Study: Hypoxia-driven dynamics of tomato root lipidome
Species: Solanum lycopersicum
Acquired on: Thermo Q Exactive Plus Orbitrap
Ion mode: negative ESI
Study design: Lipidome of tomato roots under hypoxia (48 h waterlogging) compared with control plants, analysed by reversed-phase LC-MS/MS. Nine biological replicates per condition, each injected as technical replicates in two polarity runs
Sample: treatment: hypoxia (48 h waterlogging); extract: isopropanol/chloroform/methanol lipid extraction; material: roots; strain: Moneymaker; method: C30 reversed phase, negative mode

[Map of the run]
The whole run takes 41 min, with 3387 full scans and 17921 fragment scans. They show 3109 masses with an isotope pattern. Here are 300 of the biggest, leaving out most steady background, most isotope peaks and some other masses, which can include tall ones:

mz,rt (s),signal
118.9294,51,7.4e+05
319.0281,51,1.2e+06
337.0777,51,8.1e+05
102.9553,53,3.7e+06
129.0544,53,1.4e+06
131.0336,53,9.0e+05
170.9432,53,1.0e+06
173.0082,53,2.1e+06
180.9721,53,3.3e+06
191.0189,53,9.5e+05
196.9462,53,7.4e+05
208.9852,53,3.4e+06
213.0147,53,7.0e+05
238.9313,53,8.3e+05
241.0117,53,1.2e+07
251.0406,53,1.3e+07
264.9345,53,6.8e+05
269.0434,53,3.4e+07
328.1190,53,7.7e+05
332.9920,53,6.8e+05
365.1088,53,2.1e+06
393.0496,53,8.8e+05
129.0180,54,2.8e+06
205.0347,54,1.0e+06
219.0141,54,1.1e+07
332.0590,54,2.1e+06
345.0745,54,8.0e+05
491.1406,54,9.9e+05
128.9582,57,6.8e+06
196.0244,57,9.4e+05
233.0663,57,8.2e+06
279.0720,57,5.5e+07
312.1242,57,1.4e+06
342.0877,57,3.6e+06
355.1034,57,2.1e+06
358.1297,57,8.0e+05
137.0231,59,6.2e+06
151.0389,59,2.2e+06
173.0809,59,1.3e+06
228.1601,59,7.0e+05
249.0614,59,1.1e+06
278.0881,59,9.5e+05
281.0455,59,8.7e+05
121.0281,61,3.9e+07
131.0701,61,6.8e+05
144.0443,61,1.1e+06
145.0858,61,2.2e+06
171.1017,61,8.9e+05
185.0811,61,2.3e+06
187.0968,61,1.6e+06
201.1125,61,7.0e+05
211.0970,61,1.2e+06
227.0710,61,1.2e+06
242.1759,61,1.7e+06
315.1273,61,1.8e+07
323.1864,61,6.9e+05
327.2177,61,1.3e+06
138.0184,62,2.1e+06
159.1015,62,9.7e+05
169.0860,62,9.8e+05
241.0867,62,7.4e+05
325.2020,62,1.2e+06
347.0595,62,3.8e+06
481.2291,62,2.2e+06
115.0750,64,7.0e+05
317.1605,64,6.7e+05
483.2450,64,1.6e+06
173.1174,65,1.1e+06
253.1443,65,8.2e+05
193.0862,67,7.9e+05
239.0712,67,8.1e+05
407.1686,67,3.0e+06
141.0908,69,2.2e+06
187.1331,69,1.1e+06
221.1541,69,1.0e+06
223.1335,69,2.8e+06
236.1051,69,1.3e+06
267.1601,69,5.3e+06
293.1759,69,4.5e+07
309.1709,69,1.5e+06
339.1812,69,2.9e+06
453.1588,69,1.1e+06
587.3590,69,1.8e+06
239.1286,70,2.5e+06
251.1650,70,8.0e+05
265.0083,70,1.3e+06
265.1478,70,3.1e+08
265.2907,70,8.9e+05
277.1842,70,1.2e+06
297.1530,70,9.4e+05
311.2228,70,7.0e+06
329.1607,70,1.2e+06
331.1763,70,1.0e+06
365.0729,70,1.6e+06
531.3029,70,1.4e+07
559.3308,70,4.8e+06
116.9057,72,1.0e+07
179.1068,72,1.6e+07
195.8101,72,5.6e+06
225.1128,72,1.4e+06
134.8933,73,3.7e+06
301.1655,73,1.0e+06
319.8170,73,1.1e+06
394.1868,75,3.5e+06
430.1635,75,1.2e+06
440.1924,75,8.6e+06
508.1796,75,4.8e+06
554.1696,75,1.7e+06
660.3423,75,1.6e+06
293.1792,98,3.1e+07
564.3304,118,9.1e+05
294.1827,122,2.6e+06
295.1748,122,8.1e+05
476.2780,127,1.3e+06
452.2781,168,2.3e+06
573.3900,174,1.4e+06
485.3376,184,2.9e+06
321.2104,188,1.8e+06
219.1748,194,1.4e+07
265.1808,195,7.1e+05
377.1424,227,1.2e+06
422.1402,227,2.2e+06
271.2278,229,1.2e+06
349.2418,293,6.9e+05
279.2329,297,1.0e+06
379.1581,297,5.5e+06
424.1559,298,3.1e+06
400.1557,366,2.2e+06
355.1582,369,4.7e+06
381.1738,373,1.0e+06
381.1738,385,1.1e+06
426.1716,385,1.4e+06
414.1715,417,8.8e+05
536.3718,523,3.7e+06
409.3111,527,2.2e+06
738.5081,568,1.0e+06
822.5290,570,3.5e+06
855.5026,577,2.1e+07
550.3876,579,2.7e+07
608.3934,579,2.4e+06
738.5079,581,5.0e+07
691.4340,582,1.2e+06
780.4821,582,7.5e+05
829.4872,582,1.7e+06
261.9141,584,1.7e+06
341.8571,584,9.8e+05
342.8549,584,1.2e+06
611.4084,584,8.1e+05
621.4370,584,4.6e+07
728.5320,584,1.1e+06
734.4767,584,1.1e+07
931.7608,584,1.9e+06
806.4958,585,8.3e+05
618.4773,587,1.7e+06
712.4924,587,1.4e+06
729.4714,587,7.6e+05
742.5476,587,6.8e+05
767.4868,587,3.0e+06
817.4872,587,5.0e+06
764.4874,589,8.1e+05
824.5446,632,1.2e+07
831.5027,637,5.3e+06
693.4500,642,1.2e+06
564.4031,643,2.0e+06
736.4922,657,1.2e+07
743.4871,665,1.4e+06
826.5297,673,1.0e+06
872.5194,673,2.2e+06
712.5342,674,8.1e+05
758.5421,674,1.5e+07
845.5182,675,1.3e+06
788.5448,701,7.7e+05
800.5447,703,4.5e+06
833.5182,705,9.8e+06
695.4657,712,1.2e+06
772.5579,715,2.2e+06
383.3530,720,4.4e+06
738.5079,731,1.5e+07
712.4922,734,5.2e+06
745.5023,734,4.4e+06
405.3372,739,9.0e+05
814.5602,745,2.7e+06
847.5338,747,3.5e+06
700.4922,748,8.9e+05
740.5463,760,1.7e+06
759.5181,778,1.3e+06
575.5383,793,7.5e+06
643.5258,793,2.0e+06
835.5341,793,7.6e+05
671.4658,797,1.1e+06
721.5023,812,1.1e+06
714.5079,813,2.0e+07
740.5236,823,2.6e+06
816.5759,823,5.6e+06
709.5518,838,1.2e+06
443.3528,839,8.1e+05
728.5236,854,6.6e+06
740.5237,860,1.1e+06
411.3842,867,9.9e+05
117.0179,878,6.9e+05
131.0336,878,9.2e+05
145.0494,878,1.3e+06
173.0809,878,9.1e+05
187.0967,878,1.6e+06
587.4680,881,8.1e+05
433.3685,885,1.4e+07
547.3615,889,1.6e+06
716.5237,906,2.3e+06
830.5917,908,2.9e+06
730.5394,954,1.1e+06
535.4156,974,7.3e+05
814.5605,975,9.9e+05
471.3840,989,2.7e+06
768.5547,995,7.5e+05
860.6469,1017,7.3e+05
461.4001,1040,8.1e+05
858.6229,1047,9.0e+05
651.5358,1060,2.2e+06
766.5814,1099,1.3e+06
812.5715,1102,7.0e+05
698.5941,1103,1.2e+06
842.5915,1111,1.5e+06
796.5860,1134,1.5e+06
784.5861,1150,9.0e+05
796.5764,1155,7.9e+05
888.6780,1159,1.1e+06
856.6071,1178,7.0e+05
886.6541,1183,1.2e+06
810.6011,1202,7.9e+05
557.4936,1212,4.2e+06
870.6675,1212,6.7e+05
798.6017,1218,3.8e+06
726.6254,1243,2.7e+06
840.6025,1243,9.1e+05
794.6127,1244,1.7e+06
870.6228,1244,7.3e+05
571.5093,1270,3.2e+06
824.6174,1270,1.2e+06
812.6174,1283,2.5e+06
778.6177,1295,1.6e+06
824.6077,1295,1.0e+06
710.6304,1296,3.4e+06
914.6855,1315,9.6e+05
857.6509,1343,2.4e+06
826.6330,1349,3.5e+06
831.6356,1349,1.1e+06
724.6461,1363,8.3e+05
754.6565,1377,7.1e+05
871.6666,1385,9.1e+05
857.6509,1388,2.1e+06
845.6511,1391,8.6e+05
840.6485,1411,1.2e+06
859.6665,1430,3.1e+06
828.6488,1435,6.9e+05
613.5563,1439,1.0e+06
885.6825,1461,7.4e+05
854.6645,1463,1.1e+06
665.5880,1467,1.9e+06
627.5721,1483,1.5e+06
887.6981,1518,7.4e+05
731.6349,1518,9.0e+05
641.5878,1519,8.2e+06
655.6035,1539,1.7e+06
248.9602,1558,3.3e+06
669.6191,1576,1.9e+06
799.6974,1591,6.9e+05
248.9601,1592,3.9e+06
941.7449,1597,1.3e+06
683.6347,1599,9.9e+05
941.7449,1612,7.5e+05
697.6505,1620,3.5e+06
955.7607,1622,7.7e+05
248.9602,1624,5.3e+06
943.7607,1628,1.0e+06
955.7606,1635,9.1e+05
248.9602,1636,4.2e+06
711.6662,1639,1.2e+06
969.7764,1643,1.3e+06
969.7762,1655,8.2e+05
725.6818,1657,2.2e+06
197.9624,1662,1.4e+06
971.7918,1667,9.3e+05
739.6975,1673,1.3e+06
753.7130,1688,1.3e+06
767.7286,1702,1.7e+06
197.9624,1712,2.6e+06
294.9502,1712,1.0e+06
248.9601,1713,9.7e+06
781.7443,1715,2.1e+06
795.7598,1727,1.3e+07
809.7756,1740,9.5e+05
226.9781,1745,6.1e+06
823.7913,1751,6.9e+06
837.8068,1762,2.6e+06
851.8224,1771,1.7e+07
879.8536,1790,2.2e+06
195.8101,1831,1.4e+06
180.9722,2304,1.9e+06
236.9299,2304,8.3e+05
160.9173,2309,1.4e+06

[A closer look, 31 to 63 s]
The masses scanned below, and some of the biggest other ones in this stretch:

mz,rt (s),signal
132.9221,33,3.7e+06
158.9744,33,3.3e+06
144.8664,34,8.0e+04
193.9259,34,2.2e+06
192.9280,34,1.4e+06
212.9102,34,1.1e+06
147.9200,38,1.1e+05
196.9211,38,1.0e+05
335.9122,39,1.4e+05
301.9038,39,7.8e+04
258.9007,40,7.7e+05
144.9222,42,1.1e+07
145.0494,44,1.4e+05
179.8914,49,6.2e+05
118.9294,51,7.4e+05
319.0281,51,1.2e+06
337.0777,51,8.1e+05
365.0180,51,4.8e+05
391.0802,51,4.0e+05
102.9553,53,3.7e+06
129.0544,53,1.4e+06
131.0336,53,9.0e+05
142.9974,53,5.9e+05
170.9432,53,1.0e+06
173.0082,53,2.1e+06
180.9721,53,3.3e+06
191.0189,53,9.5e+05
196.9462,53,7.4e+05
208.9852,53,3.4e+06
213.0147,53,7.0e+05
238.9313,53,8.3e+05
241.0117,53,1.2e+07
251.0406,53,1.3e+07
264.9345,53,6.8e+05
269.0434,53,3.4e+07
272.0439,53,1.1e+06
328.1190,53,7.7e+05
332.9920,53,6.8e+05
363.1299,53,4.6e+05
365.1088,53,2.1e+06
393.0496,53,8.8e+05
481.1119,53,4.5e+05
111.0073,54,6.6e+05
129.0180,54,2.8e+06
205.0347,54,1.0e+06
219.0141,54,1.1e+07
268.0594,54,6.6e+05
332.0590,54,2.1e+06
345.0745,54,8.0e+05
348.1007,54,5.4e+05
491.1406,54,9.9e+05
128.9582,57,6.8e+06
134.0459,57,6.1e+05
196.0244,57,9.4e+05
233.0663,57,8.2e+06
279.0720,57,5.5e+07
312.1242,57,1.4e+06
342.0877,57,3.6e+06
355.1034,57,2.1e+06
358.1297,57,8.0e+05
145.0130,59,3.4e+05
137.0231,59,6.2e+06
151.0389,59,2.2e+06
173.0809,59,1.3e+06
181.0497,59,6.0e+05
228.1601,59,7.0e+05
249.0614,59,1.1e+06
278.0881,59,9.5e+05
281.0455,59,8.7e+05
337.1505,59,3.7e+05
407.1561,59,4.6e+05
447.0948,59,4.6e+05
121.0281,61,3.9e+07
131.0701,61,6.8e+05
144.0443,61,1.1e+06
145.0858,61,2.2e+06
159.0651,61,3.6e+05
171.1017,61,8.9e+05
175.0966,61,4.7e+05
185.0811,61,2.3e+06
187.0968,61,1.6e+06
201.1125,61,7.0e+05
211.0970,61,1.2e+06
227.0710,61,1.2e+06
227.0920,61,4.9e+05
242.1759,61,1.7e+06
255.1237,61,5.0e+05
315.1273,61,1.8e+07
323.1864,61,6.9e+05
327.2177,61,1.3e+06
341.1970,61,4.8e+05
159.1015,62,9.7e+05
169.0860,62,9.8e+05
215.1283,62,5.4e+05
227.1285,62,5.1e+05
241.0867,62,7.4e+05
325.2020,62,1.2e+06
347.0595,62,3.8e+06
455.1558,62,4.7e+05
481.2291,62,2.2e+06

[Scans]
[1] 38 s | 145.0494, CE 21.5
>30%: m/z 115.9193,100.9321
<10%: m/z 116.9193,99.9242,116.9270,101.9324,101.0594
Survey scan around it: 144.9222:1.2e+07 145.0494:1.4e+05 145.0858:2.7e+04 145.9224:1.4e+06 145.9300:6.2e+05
Reads as inorganic or metal-containing ion. The spectrum may be mixed.

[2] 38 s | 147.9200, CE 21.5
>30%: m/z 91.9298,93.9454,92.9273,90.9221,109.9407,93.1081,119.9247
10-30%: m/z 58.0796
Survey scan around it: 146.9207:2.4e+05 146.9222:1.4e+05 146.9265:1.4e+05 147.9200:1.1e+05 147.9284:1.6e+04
Reads as inorganic or metal-containing ion.

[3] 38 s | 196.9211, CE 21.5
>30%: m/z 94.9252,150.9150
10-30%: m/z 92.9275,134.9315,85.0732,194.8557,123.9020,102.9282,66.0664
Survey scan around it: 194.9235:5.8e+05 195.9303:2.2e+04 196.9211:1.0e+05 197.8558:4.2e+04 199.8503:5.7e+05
Reads as inorganic or metal-containing ion. A better scan would help confirm this.

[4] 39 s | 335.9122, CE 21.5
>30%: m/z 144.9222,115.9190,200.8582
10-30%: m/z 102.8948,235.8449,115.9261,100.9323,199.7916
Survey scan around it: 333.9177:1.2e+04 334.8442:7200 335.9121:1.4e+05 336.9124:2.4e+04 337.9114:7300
Reads as inorganic or metal-containing ion.

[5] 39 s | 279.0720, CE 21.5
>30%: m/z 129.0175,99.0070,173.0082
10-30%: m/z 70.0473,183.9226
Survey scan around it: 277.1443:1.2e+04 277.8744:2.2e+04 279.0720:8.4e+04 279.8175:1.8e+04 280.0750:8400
Composition C10H15O9-; not identified further. A better scan would help confirm this. Much of the strong signal is not assigned to this ion.

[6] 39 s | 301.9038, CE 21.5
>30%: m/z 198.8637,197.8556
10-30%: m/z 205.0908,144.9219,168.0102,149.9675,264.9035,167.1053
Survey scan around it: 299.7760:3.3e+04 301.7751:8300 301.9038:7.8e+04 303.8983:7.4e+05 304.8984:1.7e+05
Reads as inorganic or metal-containing ion.

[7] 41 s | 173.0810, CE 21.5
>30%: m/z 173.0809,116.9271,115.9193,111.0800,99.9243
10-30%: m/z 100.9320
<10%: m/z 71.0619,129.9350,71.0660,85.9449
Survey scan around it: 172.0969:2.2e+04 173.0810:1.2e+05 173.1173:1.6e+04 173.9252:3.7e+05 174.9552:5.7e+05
Reads as inorganic or metal-containing ion.

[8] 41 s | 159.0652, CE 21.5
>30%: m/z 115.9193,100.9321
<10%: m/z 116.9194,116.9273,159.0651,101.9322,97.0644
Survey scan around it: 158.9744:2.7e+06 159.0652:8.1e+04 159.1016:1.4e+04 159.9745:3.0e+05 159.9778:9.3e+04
Reads as inorganic or metal-containing ion. The spectrum may be mixed.

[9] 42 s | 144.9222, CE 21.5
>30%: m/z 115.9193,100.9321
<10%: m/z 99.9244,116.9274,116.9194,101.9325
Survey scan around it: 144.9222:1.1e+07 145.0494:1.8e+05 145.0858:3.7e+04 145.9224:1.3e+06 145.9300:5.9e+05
Reads as inorganic or metal-containing ion.

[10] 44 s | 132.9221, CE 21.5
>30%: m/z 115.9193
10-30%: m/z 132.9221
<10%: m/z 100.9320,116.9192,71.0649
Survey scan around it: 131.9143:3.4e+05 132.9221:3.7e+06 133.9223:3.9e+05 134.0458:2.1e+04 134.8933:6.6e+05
Reads as inorganic or metal-containing ion. A better scan would help confirm this.

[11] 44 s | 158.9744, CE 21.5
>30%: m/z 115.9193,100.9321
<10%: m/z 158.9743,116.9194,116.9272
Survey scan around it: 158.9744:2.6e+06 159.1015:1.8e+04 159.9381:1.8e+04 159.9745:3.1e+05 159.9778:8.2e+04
Reads as inorganic or metal-containing ion.

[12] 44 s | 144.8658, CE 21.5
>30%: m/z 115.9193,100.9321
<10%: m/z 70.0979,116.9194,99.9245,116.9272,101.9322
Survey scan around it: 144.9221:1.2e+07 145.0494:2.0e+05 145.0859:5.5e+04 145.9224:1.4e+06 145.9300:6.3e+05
Reads as inorganic or metal-containing ion. The spectrum may be mixed.

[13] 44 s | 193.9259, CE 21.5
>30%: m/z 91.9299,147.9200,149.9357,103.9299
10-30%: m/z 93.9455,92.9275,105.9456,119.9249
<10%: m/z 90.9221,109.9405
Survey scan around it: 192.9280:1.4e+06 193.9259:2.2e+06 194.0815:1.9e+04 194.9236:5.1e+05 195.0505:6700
Reads as inorganic or metal-containing ion.

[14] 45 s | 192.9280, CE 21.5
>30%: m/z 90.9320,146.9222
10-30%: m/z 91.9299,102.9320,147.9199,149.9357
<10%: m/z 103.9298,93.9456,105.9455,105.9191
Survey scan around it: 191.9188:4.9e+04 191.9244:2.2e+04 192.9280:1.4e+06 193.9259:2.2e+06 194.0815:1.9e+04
Reads as inorganic or metal-containing ion.

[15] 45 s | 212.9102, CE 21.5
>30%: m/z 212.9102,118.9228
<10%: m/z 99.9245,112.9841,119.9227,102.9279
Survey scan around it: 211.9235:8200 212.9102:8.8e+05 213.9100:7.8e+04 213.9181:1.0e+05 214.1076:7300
Reads as inorganic or metal-containing ion.

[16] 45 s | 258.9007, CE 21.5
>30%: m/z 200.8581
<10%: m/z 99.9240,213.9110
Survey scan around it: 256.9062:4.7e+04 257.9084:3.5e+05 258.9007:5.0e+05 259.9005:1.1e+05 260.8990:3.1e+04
Reads as inorganic or metal-containing ion. A better scan would help confirm this.

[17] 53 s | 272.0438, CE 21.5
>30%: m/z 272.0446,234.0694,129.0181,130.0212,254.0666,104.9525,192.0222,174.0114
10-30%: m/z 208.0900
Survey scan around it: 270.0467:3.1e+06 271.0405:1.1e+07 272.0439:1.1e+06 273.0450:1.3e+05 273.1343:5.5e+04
Reads as inorganic or metal-containing ion. A better scan would help confirm this.

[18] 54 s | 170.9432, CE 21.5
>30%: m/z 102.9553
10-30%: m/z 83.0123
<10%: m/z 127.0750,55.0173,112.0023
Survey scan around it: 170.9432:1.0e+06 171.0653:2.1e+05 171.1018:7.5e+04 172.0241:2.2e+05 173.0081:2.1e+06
Reads as inorganic or metal-containing ion.

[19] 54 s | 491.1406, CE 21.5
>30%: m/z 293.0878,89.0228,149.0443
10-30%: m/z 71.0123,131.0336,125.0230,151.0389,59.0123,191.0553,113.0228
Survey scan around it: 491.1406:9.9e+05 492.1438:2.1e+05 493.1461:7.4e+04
[M+HCOO]- of Gaultherin (C19H26O12); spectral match. COC(=O)c1ccccc1OC1OC(COC2OCC(O)C(O)C2O)C(O)C(O)C1O Isomers are not excluded.
Peak formulas, by exact mass:
151.0389 = C8H7O3-
191.0553 = C7H11O6-
293.0878 = C11H17O9-

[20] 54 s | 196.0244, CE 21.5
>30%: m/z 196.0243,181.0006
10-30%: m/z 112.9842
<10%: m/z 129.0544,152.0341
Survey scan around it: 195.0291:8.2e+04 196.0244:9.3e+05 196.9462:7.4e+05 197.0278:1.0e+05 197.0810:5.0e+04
Tentatively 5-Nitrovanillin, COc1cc(C=O)cc([N+](=O)[O-])c1O (C8H7NO5, [M-H]-).
Chance of each structure for C8H7NO5 [M-H]-:
63% 5-Nitrovanillin, COc1cc(C=O)cc([N+](=O)[O-])c1O
37% other

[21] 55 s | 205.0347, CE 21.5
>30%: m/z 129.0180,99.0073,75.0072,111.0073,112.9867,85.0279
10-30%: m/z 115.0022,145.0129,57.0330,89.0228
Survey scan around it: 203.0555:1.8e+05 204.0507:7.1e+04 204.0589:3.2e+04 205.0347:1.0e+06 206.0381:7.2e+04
Best ion formula, uncertain: C7H9O7-. This ion alone may not settle the call. Much of the strong signal is not assigned to this ion.

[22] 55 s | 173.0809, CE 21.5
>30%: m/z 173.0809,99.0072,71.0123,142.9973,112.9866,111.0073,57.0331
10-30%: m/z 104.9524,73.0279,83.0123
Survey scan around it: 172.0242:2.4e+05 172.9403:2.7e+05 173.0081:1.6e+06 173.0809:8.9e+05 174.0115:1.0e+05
Reads as inorganic or metal-containing ion. A better scan would help confirm this. The spectrum may be mixed.

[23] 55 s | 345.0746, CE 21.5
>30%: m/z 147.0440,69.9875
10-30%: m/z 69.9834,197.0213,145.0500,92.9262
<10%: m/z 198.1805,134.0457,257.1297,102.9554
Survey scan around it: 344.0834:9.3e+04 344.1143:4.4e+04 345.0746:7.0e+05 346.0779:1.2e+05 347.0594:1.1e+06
[M+Cl]- of C15H18O7; probably 1-O-trans-cinnamoyl-beta-D-glucopyranose, O=C(C=Cc1ccccc1)OC1OC(CO)C(O)C(O)C1O or a near isomer. A better scan would help confirm this.
Peak formulas, by exact mass:
145.0500 = C6H9O4-
147.0440 = C9H7O2-
197.0213 = C6H10ClO5-

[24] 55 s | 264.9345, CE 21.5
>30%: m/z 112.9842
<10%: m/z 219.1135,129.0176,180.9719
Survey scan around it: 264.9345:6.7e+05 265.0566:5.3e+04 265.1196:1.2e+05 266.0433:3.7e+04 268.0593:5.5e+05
Probably not a sample metabolite as such: salt cluster ion, C4H4O8Na2K-.

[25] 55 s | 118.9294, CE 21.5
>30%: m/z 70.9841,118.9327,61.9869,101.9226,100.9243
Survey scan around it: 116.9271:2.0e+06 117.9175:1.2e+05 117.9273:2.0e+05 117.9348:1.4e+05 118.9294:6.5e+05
Reads as inorganic or metal-containing ion.

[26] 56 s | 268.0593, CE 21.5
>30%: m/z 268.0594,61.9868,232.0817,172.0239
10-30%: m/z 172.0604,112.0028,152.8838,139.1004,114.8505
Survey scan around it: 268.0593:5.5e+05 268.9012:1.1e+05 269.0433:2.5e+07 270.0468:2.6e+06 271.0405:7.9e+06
Best ion formula, uncertain: C9H15ClNO6-.

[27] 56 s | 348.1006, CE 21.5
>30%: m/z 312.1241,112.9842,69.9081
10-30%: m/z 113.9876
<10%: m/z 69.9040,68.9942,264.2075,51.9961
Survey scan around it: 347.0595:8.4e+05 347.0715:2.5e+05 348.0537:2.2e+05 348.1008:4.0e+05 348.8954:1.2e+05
Best ion formula, uncertain: C18H19ClNO4-.

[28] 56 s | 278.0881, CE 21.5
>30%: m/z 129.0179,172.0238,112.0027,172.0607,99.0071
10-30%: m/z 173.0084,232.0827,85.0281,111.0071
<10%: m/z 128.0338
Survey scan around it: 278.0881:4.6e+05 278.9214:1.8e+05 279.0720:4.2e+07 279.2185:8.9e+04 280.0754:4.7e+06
Composition C10H16NO8-; not identified further.

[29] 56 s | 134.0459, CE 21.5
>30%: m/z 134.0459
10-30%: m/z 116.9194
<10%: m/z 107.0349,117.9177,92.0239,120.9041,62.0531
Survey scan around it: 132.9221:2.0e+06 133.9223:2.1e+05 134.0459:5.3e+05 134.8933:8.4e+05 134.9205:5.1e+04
Best ion formula, uncertain: C4H8NO4-. A better scan would help confirm this.

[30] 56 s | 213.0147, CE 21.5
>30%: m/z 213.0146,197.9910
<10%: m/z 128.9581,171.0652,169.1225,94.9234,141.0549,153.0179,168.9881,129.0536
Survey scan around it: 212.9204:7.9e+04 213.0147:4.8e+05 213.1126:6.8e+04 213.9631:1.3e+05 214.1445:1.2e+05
Formula candidates: C10H10ClOS- 0.80. Top candidate: [M-H]- of C10H11ClOS. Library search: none.

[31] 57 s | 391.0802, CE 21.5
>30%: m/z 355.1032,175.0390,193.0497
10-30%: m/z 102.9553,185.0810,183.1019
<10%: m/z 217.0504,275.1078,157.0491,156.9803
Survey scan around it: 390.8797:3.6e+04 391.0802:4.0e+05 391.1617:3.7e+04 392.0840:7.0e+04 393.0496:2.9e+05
Composition C16H20ClO9-; not identified further. Class: Cinnamic acids and derivatives.
Peak formulas, by exact mass:
175.0390 = C10H7O3-
183.1019 = C10H15O3-
185.0810 = C9H13O4-
193.0497 = C10H9O4-
355.1032 = C16H19O9- (loss of HCl)

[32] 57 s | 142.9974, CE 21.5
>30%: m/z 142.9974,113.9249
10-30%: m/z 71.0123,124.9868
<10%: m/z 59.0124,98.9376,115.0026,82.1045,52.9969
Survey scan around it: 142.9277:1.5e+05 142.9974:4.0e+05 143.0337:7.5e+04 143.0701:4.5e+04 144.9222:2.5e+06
Mass differences fit H2O to 124.9868, CO to 115.0026. No formula scored well. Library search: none.

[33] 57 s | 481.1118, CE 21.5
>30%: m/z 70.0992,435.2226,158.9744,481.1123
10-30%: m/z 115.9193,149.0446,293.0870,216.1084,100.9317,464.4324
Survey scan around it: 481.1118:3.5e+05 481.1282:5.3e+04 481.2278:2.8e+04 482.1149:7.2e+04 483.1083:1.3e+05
Elutes with scan 19, and the two masses fit one molecule, C19H26O12, as [M+HCOO]- there and [M+Cl]- here. So this ion is probably C19H26ClO12-.

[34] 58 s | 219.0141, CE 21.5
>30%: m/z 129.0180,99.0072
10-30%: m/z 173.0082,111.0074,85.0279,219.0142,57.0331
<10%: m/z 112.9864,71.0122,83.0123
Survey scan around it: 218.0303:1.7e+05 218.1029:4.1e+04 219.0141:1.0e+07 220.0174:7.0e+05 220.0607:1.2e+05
Best ion formula, uncertain: C7H7O8-. This ion alone may not settle the call.

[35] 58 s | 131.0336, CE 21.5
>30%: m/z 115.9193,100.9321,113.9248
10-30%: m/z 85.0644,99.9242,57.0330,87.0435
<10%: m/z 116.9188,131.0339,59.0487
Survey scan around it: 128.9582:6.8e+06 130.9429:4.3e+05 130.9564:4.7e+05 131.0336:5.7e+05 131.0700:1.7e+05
No formula scored well. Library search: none. The spectrum may be mixed.

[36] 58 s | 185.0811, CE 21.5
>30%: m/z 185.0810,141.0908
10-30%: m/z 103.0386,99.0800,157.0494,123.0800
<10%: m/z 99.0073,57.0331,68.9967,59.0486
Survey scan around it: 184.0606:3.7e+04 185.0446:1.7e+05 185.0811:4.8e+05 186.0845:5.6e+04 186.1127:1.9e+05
C9H13O4-; most likely C9H14O4 as [M-H]-. No structure assigned.

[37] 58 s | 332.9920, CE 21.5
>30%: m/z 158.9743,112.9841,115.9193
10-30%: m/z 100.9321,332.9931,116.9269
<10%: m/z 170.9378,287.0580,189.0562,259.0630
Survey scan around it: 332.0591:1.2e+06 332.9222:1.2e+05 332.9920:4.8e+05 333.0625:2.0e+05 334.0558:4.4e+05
Reads as inorganic or metal-containing ion.

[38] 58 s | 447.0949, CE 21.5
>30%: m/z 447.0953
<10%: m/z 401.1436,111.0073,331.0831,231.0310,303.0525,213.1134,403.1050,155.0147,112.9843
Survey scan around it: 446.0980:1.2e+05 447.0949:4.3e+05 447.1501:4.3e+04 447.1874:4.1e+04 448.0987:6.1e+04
Best ion formula, uncertain: C21H19O11-. A better scan would help confirm this.

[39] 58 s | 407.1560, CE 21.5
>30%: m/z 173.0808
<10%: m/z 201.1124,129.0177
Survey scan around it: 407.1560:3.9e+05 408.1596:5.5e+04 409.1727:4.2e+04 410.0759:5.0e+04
Composition C17H27O11-; not identified further. A better scan would help confirm this.
Peak formulas, by exact mass:
173.0808 = C8H13O4-

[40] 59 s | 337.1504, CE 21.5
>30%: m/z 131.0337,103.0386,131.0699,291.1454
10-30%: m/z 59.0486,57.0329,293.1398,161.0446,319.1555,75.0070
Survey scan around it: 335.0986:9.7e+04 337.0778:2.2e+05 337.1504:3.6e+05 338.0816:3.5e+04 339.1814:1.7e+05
Best ion formula, uncertain: C14H25O9-. A better scan would help confirm this.

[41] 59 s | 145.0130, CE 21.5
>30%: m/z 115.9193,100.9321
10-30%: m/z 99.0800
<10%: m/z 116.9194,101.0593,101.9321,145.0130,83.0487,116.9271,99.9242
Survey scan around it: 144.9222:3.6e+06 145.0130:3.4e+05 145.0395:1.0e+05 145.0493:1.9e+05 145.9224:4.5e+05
Reads as inorganic or metal-containing ion. The spectrum may be mixed.

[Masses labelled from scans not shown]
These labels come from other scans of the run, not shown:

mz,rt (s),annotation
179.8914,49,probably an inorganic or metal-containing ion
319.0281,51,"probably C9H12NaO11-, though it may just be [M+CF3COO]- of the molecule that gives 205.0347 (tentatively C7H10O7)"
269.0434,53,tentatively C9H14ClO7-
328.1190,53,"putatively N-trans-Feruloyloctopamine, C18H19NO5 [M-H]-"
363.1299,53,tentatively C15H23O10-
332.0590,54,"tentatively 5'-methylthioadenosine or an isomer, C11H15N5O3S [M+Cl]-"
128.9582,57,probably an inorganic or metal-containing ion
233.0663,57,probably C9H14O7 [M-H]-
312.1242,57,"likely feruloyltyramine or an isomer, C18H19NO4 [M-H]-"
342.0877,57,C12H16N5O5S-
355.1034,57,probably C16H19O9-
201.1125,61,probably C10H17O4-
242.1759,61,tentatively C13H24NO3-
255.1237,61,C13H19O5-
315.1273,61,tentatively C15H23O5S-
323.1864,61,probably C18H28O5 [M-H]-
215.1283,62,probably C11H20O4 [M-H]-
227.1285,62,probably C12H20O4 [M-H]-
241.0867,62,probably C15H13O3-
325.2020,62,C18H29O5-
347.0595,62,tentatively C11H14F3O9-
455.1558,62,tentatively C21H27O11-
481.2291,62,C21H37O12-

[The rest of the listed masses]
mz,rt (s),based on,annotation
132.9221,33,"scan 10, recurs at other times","probably an inorganic or metal-containing ion (perhaps background, or a peak's tail)"
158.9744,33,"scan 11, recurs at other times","probably an inorganic or metal-containing ion (perhaps background, or a peak's tail)"
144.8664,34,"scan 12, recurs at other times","probably an inorganic or metal-containing ion (perhaps background, or a peak's tail)"
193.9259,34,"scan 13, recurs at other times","probably an inorganic or metal-containing ion (perhaps background, or a peak's tail)"
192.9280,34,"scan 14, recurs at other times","probably an inorganic or metal-containing ion (perhaps background, or a peak's tail)"
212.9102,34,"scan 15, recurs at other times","probably an inorganic or metal-containing ion (perhaps background, or a peak's tail)"
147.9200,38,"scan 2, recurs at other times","probably an inorganic or metal-containing ion (perhaps background, or a peak's tail)"
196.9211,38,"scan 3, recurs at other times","probably an inorganic or metal-containing ion (perhaps background, or a peak's tail)"
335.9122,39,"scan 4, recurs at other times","probably an inorganic or metal-containing ion (perhaps background, or a peak's tail)"
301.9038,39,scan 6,probably an inorganic or metal-containing ion
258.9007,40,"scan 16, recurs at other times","probably an inorganic or metal-containing ion (perhaps background, or a peak's tail)"
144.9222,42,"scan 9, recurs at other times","probably an inorganic or metal-containing ion (perhaps background, or a peak's tail)"
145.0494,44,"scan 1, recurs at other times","probably an inorganic or metal-containing ion (perhaps background, or a peak's tail)"
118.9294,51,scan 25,probably an inorganic or metal-containing ion
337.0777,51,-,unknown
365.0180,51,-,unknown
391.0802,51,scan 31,C16H20ClO9-
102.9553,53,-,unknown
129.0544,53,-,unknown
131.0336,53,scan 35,unknown
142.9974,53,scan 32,unknown
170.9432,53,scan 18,probably an inorganic or metal-containing ion
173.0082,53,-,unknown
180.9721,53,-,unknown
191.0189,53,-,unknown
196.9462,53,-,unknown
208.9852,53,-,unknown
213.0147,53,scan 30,unknown
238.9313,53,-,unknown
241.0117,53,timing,probably [M+Cl]- of the molecule that gives 205.0347 (tentatively C7H10O7)
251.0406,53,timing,probably [M+HCOO]- of the molecule that gives 205.0347 (tentatively C7H10O7)
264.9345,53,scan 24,probably a salt cluster ion
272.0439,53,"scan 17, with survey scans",probably an isotope peak of 269.0434
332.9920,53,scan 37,probably an inorganic or metal-containing ion
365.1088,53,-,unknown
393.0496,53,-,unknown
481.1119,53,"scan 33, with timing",probably [M+Cl]- of the molecule that gives 491.1406 (putatively Gaultherin or an isomer)
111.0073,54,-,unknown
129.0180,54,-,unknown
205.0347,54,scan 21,"tentatively C7H9O7- (the spectrum may be mixed), which with 251.0406 and 241.0117 fits [M-H]- of C7H10O7"
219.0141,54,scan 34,tentatively C7H7O8-
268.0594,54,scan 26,tentatively C9H15ClNO6-
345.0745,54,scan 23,"likely 1-O-trans-cinnamoyl-beta-D-glucopyranose or an isomer, C15H18O7 [M+Cl]-"
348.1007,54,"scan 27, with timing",probably [M+Cl]- of the molecule that gives 312.1242 (likely feruloyltyramine or an isomer)
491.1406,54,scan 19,"putatively Gaultherin or an isomer, C19H26O12 [M+HCOO]-"
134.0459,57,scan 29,tentatively C4H8NO4-
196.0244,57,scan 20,"tentatively 5-Nitrovanillin, C8H7NO5 [M-H]-"
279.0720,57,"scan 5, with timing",probably [M+HCOO]- of the molecule that gives 233.0663 (C9H14O7)
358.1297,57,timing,probably [M+HCOO]- of the molecule that gives 312.1242 (likely feruloyltyramine or an isomer)
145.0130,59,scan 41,probably an inorganic or metal-containing ion
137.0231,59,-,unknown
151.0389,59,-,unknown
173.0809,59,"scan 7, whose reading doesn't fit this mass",unknown
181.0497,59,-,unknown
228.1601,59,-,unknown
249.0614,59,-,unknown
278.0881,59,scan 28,probably C10H16NO8-
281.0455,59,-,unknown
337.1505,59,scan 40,tentatively C14H25O9-
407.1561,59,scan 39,probably C17H27O11-
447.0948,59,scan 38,tentatively C21H19O11-
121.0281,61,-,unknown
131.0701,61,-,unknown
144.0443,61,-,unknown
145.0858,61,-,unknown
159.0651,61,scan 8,probably an inorganic or metal-containing ion
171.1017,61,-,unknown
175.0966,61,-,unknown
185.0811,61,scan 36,probably C9H14O4 [M-H]-
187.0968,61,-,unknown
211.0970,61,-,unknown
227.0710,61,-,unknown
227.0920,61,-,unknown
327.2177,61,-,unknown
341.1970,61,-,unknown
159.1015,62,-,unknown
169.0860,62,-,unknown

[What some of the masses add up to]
- At 54 s, 2 masses probably come from one molecule, putatively Gaultherin or an isomer (C19H26O12): 491.1406 [M+HCOO]- and 481.1119 [M+Cl]-.
- At 54 s, 3 masses probably come from one molecule, C7H10O7: 205.0347 [M-H]-, 251.0406 [M+HCOO]- and 241.0117 [M+Cl]-.
- At 57 s, 3 masses probably come from one molecule, likely feruloyltyramine or an isomer (C18H19NO4): 312.1242 [M-H]-, 358.1297 [M+HCOO]- and 348.1007 [M+Cl]-.
- At 57 s, 2 masses probably come from one molecule, C9H14O7: 233.0663 [M-H]- and 279.0720 [M+HCOO]-.